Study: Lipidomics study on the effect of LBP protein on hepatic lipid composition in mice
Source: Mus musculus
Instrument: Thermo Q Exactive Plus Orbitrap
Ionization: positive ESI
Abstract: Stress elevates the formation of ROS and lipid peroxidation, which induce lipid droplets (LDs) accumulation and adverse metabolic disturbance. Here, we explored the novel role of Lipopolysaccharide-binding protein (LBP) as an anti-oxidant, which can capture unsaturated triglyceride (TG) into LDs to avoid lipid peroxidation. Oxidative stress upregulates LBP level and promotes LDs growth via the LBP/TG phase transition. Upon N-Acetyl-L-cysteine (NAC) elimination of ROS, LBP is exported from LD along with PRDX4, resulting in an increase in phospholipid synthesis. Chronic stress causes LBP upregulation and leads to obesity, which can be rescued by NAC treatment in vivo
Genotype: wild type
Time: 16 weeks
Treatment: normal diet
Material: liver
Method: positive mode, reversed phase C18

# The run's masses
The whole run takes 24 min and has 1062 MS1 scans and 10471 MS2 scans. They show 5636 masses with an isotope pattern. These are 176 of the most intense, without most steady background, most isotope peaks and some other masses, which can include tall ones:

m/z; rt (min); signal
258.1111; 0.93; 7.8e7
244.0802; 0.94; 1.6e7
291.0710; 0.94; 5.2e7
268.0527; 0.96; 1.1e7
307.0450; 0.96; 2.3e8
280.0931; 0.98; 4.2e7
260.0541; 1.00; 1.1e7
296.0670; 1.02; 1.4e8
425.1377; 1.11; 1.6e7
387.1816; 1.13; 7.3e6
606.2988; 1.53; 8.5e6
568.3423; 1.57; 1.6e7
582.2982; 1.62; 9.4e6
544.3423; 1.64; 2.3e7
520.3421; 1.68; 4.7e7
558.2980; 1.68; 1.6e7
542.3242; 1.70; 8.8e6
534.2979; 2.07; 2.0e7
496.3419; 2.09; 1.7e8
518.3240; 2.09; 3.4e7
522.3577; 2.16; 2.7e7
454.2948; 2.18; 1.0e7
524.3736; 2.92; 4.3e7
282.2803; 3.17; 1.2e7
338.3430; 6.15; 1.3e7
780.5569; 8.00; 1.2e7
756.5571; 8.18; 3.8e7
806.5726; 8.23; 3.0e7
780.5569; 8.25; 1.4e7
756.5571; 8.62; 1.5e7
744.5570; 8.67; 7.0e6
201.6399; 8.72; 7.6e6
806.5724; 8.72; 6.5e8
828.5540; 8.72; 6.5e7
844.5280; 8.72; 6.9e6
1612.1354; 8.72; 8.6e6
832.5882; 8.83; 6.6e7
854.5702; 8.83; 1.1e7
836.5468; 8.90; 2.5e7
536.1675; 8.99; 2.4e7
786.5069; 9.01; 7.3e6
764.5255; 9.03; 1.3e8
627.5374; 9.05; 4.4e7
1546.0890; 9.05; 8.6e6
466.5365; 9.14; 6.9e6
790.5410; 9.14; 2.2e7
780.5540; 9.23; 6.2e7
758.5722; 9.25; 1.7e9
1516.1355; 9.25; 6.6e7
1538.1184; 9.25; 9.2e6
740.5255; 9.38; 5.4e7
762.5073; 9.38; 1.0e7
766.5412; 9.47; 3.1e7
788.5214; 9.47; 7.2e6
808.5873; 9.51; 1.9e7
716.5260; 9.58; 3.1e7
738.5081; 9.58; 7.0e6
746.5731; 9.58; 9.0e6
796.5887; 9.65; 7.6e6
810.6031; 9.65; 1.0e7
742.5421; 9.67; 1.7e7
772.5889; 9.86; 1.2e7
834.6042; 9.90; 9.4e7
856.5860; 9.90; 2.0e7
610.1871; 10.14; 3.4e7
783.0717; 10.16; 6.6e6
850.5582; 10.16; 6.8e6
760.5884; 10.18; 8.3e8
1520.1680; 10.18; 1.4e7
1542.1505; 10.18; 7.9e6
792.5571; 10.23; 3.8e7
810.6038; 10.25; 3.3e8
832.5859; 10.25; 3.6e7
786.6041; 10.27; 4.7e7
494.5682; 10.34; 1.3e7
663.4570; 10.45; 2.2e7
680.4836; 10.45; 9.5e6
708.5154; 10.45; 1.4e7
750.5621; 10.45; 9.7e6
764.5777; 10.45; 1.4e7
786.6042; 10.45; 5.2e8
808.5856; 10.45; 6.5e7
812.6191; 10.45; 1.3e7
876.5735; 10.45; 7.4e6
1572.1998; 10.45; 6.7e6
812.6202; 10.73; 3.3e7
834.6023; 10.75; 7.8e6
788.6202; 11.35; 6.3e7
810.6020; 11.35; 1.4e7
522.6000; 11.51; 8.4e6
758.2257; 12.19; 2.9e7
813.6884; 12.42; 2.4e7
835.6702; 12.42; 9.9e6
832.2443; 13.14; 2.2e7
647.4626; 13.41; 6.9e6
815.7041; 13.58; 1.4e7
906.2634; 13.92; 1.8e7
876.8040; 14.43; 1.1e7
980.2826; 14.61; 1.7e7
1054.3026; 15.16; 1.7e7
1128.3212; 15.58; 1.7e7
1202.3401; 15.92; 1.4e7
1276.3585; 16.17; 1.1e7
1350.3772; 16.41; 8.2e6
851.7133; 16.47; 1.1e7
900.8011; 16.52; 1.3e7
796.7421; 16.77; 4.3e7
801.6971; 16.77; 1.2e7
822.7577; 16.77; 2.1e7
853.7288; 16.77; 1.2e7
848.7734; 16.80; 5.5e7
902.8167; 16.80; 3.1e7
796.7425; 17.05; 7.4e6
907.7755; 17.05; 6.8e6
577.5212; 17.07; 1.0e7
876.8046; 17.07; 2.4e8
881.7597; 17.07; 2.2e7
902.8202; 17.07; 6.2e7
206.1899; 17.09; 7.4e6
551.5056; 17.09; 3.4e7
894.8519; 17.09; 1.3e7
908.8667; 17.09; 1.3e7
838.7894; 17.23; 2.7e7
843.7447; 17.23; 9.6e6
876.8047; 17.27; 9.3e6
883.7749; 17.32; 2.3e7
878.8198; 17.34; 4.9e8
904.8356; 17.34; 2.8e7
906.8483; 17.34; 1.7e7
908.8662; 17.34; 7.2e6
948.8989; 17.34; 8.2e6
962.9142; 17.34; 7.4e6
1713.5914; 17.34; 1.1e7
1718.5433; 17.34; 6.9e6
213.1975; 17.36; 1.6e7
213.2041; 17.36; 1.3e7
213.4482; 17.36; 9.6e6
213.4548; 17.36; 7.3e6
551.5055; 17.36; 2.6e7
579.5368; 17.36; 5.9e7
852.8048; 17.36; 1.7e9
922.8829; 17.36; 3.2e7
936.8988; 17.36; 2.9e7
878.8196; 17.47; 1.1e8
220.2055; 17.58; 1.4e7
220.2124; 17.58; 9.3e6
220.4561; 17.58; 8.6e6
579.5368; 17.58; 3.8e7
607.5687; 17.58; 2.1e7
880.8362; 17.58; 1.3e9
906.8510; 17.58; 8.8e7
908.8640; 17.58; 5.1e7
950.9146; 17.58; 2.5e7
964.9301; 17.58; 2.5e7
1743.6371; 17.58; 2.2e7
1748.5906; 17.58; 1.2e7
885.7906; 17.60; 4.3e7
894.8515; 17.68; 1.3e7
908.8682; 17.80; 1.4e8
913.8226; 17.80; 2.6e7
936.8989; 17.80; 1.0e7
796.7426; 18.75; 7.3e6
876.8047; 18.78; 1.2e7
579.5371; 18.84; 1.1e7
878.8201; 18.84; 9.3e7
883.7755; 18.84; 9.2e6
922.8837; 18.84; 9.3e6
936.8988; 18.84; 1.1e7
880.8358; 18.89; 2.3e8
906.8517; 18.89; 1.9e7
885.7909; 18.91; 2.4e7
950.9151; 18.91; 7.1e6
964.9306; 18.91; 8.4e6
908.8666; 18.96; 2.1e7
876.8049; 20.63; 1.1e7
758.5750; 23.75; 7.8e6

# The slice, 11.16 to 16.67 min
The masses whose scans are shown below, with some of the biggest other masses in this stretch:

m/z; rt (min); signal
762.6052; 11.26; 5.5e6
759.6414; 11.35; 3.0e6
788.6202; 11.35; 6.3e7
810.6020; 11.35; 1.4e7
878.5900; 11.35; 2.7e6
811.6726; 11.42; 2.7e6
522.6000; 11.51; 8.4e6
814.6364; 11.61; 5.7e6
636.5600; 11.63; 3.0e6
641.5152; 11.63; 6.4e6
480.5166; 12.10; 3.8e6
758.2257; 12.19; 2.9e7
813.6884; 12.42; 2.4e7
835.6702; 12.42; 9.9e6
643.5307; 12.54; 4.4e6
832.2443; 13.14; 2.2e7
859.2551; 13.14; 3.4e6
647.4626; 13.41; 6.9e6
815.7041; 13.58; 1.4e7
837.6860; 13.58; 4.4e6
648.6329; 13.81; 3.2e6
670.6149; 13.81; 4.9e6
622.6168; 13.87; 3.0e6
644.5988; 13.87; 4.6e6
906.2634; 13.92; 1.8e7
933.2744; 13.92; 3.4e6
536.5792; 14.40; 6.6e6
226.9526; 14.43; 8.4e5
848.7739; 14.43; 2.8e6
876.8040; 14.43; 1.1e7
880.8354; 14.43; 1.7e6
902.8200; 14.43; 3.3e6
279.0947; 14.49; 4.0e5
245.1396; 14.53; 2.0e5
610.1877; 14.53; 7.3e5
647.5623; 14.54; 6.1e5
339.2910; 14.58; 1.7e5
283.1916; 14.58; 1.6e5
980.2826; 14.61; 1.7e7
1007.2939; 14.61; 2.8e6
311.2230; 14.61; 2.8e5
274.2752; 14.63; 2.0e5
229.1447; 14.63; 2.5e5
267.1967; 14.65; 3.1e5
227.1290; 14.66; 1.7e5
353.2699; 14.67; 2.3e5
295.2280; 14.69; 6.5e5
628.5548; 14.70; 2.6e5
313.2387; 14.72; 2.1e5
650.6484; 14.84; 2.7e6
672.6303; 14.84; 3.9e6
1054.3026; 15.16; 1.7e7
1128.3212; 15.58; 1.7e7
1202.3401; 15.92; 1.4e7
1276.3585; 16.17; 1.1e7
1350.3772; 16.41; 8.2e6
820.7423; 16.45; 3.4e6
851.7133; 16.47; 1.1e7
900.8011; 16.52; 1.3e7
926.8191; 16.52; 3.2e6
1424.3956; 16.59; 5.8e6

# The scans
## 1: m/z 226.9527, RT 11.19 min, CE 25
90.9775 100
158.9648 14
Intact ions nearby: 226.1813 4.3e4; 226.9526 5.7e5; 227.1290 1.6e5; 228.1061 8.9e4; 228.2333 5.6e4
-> Likely salt cluster ion.

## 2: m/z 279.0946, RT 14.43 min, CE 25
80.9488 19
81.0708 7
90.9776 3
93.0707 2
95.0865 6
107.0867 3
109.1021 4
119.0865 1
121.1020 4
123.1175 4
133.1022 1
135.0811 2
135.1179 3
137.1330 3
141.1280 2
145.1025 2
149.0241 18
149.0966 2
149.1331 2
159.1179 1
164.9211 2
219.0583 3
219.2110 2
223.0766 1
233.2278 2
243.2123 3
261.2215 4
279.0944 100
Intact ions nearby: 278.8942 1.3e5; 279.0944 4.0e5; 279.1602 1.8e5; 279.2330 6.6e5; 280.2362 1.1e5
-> Tentative composition C18H16OP+. A better scan would help confirm this. The spectrum may be mixed.

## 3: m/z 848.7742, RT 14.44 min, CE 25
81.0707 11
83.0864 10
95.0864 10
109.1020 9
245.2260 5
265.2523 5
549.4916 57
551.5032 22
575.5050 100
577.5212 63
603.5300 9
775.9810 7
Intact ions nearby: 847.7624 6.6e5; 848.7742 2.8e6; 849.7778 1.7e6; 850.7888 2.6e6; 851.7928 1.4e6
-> Lipid: TG 50:2 (C53H98O6, [M+NH4]+).
Annotated peaks:
- 81.0707 = C6H9+
- 83.0864 = C6H11+
- 95.0864 = C7H11+
- 109.1020 = C8H13+
- 549.4916 = C35H65O4+

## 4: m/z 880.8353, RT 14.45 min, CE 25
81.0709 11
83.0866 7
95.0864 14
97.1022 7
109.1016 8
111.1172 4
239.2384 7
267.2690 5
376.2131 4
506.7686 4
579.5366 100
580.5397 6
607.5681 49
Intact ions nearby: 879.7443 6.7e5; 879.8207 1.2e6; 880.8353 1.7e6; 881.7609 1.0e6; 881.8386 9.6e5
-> Lipid: TG 52:0 (C55H106O6, [M+NH4]+).
Annotated peaks:
- 81.0709 = C6H9+
- 83.0866 = C6H11+
- 95.0864 = C7H11+
- 97.1022 = C7H13+
- 109.1016 = C8H13+
- 239.2384 = C16H31O+

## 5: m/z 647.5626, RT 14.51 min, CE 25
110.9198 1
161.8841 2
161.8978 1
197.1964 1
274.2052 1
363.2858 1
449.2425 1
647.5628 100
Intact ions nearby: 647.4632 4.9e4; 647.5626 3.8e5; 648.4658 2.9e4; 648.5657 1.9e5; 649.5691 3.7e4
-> The ion is C39H76NaO5+. A better scan would help confirm this.

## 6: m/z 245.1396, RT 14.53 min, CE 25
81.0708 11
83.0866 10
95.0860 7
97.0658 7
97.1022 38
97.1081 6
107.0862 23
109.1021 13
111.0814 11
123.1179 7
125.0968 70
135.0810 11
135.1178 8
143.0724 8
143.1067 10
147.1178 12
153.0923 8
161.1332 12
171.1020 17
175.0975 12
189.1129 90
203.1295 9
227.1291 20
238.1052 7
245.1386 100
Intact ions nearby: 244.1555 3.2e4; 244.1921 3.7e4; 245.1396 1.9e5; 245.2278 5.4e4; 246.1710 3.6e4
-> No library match. Formula: undetermined. Losses from the precursor: H2O to 227.1291, C2H2O to 203.1295, C6H10O5 to 83.0866. By mass alone: 135.1178 C10H15+, 125.0968 C8H13O+, 123.1179 C9H15+, 111.0814 C7H11O+, 109.1021 C8H13+, 107.0862 C8H11+, 97.1022 C7H13+, 97.0658 C6H9O+, 95.0860 C7H11+, 83.0866 C6H11+, 81.0708 C6H9+.

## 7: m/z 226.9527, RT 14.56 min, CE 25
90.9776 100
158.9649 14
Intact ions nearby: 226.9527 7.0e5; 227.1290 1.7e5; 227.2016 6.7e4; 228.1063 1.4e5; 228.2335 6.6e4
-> Likely salt cluster ion.

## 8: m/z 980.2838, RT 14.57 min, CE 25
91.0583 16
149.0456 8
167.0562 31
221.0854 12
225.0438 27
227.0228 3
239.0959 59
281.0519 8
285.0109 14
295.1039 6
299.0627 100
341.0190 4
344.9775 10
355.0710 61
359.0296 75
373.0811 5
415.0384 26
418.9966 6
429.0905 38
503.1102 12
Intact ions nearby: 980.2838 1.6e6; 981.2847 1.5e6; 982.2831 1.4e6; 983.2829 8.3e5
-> Likely siloxane background ion.

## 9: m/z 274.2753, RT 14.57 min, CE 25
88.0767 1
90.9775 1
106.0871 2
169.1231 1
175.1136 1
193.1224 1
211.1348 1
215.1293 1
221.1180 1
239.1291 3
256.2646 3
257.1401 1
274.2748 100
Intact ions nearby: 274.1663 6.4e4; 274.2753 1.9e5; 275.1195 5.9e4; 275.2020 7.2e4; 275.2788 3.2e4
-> The ion is C16H36NO2+.

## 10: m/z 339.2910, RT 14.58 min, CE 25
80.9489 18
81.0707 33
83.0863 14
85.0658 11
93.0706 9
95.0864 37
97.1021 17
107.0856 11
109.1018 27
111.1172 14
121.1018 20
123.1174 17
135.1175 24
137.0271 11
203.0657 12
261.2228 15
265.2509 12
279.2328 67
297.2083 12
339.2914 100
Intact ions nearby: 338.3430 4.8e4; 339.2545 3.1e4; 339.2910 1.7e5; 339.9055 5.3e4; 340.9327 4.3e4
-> The ion is C21H39O3+.
Annotated peaks:
- 81.0707 = C6H9+
- 83.0863 = C6H11+
- 85.0658 = C5H9O+
- 93.0706 = C7H9+
- 95.0864 = C7H11+
- 97.1021 = C7H13+
- 107.0856 = C8H11+
- 109.1018 = C8H13+
- 111.1172 = C8H15+
- 121.1018 = C9H13+
- 123.1174 = C9H15+
- 135.1175 = C10H15+
- 261.2228 = C18H29O+
- 339.2914 = C21H39O3+ (precursor)

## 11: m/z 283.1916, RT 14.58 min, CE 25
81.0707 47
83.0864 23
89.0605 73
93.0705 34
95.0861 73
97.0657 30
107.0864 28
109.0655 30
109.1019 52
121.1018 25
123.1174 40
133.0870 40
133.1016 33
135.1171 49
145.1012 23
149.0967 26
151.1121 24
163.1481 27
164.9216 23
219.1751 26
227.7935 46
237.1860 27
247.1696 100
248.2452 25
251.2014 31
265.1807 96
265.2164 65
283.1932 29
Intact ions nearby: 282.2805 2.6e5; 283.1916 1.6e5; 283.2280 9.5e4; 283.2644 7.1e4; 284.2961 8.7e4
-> Ion C16H27O4+, likely [M+H]+ of C16H26O4; structure open. The spectrum may be mixed.
Annotated peaks:
- 81.0707 = C6H9+
- 83.0864 = C6H11+
- 93.0705 = C7H9+
- 95.0861 = C7H11+
- 97.0657 = C6H9O+
- 107.0864 = C8H11+
- 109.0655 = C7H9O+
- 109.1019 = C8H13+
- 121.1018 = C9H13+
- 123.1174 = C9H15+
- 133.1016 = C10H13+
- 135.1171 = C10H15+
- 149.0967 = C10H13O+
- 151.1121 = C10H15O+
- 237.1860 = C15H25O2+ (loss of CH2O2)
- 283.1932 = C16H27O4+ (precursor)

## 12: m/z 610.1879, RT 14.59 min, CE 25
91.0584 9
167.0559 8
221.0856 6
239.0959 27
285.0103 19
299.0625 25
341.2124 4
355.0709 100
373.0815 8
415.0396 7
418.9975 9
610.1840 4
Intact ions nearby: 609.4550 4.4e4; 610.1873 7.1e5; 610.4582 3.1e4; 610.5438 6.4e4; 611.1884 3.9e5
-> Likely siloxane background ion.

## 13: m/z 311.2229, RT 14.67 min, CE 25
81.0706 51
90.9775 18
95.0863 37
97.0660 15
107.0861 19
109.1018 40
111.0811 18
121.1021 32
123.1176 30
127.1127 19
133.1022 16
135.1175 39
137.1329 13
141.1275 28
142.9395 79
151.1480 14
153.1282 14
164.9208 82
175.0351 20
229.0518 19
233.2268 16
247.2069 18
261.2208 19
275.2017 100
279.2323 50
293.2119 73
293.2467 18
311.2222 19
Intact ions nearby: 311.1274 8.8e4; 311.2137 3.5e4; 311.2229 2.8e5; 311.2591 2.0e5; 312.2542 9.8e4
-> The ion is C18H31O4+. The spectrum may be mixed.

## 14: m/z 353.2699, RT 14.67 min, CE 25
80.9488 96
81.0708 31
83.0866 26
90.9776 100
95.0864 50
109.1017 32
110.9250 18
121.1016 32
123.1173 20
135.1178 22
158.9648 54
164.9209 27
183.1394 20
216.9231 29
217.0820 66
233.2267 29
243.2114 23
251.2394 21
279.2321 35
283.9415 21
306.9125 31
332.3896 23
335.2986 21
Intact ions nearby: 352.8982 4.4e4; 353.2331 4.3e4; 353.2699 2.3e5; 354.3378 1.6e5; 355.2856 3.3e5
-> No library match. Formula: undetermined. By mass alone: 135.1178 C10H15+, 109.1017 C8H13+, 95.0864 C7H11+, 83.0866 C6H11+, 81.0708 C6H9+.

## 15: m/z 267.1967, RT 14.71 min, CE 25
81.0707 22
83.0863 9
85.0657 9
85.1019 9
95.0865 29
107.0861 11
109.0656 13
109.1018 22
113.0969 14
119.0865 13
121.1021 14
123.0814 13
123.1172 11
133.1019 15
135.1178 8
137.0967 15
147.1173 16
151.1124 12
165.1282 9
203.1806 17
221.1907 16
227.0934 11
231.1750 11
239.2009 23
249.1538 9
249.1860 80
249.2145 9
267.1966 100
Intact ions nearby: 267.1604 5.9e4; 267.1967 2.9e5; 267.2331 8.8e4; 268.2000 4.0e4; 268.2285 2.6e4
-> The ion is C16H27O3+.
Annotated peaks:
- 81.0707 = C6H9+
- 83.0863 = C6H11+
- 85.0657 = C5H9O+
- 85.1019 = C6H13+
- 95.0865 = C7H11+
- 107.0861 = C8H11+
- 109.0656 = C7H9O+
- 109.1018 = C8H13+
- 113.0969 = C7H13O+
- 119.0865 = C9H11+
- 121.1021 = C9H13+
- 123.0814 = C8H11O+
- 123.1172 = C9H15+
- 133.1019 = C10H13+
- 135.1178 = C10H15+
- 137.0967 = C9H13O+
- 147.1173 = C11H15+
- 151.1124 = C10H15O+
- 165.1282 = C11H17O+
- 203.1806 = C15H23+ (loss of CH2O2 + H2O)
- 267.1966 = C16H27O3+ (precursor)

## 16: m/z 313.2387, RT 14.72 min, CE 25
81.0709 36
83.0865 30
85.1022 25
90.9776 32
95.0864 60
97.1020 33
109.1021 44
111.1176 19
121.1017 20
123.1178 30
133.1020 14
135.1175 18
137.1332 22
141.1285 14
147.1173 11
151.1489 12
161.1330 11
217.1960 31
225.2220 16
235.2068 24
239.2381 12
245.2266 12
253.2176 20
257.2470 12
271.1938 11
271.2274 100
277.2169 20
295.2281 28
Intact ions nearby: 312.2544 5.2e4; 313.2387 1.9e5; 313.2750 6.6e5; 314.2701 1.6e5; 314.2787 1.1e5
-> The ion is C18H33O4+. The spectrum may be mixed.
Annotated peaks:
- 81.0709 = C6H9+
- 83.0865 = C6H11+
- 85.1022 = C6H13+
- 95.0864 = C7H11+
- 97.1020 = C7H13+
- 109.1021 = C8H13+
- 111.1176 = C8H15+
- 121.1017 = C9H13+
- 123.1178 = C9H15+
- 133.1020 = C10H13+
- 135.1175 = C10H15+
- 137.1332 = C10H17+
- 141.1285 = C9H17O+
- 147.1173 = C11H15+
- 151.1489 = C11H19+
- 161.1330 = C12H17+
- 217.1960 = C16H25+
- 235.2068 = C16H27O+ (loss of C2H6O3)
- 239.2381 = C16H31O+ (loss of C2H2O3)
- 253.2176 = C16H29O2+ (loss of C2H4O2)

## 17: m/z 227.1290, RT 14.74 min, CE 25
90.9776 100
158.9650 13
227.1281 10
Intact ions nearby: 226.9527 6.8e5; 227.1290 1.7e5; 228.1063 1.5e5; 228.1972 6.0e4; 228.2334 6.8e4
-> Tentative composition C12H19O4+. Much of the strong signal is not assigned to this ion. The spectrum may be mixed.

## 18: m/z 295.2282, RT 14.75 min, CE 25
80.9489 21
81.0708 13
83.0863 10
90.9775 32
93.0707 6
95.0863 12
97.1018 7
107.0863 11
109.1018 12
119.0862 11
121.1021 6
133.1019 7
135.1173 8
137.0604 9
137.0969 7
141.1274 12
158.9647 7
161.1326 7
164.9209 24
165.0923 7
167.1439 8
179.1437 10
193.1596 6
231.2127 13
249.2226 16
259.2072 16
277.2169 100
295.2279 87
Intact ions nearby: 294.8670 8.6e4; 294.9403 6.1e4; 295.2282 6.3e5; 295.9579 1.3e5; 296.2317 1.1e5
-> Ion C18H31O3+, likely [M+H]+ of C18H30O3; structure open.

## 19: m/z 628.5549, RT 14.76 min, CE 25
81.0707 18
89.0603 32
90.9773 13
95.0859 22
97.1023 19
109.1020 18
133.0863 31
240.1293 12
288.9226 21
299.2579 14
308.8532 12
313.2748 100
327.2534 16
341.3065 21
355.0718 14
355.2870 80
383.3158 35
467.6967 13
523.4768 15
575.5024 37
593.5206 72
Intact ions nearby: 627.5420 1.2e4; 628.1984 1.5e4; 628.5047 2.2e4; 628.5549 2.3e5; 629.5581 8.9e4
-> Tentative composition C37H74NO6+.

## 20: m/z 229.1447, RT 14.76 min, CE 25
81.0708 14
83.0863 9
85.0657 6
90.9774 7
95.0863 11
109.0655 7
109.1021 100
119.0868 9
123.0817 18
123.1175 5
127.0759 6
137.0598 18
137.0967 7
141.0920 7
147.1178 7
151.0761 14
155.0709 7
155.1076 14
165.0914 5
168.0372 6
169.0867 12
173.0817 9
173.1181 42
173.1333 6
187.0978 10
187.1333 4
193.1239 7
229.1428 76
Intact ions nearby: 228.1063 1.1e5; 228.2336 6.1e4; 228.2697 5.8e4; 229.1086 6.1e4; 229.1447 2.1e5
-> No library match. Formula candidates: C12H21O4+, score 0.85. Top candidate: [M+H]+ of C12H20O4. Under C12H21O4+: assigned ions: 193.1239 C12H17O2+, 187.0978 C9H15O4+, 173.1181 C9H17O3+, 173.0817 C8H13O4+, 169.0867 C9H13O3+, 155.1076 C9H15O2+, 155.0709 C8H11O3+, 151.0761 C9H11O2+, 147.1178 C11H15+, 141.0920 C8H13O2+, 137.0967 C9H13O+, 127.0759 C7H11O2+, 123.1175 C9H15+, 123.0817 C8H11O+, 119.0868 C9H11+, 109.1021 C8H13+, 109.0655 C7H9O+, 95.0863 C7H11+, 85.0657 C5H9O+, 83.0863 C6H11+, 81.0708 C6H9+. Losses from the precursor: C3H6 to 187.0978.

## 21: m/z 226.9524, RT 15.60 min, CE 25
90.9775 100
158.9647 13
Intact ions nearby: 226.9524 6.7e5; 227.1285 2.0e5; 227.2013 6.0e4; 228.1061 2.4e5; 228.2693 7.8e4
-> Likely salt cluster ion.

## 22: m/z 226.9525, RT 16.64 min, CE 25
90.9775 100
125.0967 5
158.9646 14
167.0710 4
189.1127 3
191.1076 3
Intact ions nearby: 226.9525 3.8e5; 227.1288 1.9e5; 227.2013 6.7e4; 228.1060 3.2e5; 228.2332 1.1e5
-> Likely salt cluster ion. The spectrum may be mixed.

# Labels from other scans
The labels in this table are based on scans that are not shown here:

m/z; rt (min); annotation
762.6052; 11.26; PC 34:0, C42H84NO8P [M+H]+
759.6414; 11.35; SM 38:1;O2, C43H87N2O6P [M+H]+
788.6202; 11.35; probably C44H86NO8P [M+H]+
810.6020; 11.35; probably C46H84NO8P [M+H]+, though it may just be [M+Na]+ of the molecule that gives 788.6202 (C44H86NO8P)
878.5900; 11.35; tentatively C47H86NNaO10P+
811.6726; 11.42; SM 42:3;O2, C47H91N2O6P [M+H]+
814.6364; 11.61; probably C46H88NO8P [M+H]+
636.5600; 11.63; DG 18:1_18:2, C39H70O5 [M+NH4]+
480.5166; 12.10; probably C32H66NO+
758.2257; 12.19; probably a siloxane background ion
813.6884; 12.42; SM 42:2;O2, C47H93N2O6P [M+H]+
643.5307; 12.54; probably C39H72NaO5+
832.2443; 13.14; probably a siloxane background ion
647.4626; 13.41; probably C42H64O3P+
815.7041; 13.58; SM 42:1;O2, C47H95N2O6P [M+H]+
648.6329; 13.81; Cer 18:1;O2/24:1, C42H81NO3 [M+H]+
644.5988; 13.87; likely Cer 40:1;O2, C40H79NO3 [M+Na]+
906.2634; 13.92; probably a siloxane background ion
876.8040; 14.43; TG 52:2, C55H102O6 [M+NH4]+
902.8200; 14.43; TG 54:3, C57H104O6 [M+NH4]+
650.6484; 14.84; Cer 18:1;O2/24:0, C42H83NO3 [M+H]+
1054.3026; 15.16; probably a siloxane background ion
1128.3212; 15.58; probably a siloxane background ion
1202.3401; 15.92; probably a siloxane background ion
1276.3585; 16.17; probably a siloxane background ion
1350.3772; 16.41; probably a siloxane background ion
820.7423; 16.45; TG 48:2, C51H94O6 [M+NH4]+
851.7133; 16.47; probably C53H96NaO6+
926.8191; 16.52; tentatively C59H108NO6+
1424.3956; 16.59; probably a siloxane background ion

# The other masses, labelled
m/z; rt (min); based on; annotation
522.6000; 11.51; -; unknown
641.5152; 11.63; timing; probably [M+Na]+ of the molecule that gives 636.5600 (DG 18:1_18:2)
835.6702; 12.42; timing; probably [M+Na]+ of the molecule that gives 813.6884 (SM 42:2;O2)
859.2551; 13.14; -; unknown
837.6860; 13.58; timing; probably [M+Na]+ of the molecule that gives 815.7041 (SM 42:1;O2)
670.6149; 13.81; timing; probably [M+Na]+ of the molecule that gives 648.6329 (Cer 18:1;O2/24:1)
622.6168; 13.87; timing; probably [M+H]+ of the molecule that gives 644.5988 (likely Cer 40:1;O2)
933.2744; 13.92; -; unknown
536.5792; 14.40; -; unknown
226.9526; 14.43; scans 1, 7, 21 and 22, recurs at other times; probably a salt cluster ion (perhaps background, or a peak's tail)
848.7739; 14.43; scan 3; TG 50:2, C53H98O6 [M+NH4]+
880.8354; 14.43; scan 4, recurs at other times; TG 52:0, C55H106O6 [M+NH4]+ (perhaps background, or a peak's tail)
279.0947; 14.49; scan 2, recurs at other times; tentatively C18H16OP+ (the spectrum may be mixed) (perhaps background, or a peak's tail)
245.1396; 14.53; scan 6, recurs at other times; unknown (perhaps background, or a peak's tail)
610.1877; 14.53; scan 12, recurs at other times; probably a siloxane background ion (perhaps background, or a peak's tail)
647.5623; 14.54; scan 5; probably C39H76NaO5+
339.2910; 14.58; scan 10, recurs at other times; C21H39O3+ (perhaps background, or a peak's tail)
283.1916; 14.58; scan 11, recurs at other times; probably C16H26O4 [M+H]+ (the spectrum may be mixed) (perhaps background, or a peak's tail)
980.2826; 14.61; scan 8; probably a siloxane background ion
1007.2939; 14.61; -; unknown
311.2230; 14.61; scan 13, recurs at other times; probably C18H31O4+ (the spectrum may be mixed) (perhaps background, or a peak's tail)
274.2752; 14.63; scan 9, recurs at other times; probably C16H36NO2+ (perhaps background, or a peak's tail)
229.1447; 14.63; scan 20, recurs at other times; unknown (perhaps background, or a peak's tail)
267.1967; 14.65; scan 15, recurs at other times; C16H27O3+ (perhaps background, or a peak's tail)
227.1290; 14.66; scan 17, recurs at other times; tentatively C12H19O4+ (the spectrum may be mixed) (perhaps background, or a peak's tail)
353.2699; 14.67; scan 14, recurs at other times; unknown (perhaps background, or a peak's tail)
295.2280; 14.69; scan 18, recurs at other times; probably C18H30O3 [M+H]+ (perhaps background, or a peak's tail)
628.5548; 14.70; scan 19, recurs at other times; tentatively C37H74NO6+ (perhaps background, or a peak's tail)
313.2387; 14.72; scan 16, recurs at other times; C18H33O4+ (the spectrum may be mixed) (perhaps background, or a peak's tail)
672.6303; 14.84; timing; probably [M+Na]+ of the molecule that gives 650.6484 (Cer 18:1;O2/24:0)
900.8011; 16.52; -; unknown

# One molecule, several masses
- At 11.63 min, 2 masses probably come from one molecule, DG 18:1_18:2 (C39H70O5): 636.5600 [M+NH4]+ and 641.5152 [M+Na]+.
- At 12.42 min, 2 masses probably come from one molecule, SM 42:2;O2 (C47H93N2O6P): 813.6884 [M+H]+ and 835.6702 [M+Na]+.
- At 13.58 min, 2 masses probably come from one molecule, SM 42:1;O2 (C47H95N2O6P): 815.7041 [M+H]+ and 837.6860 [M+Na]+.
- At 13.81 min, 2 masses probably come from one molecule, Cer 18:1;O2/24:1 (C42H81NO3): 648.6329 [M+H]+ and 670.6149 [M+Na]+.
- At 13.87 min, 2 masses probably come from one molecule, likely Cer 40:1;O2 (C40H79NO3): 644.5988 [M+Na]+ and 622.6168 [M+H]+.
- At 14.84 min, 2 masses probably come from one molecule, Cer 18:1;O2/24:0 (C42H83NO3): 650.6484 [M+H]+ and 672.6303 [M+Na]+.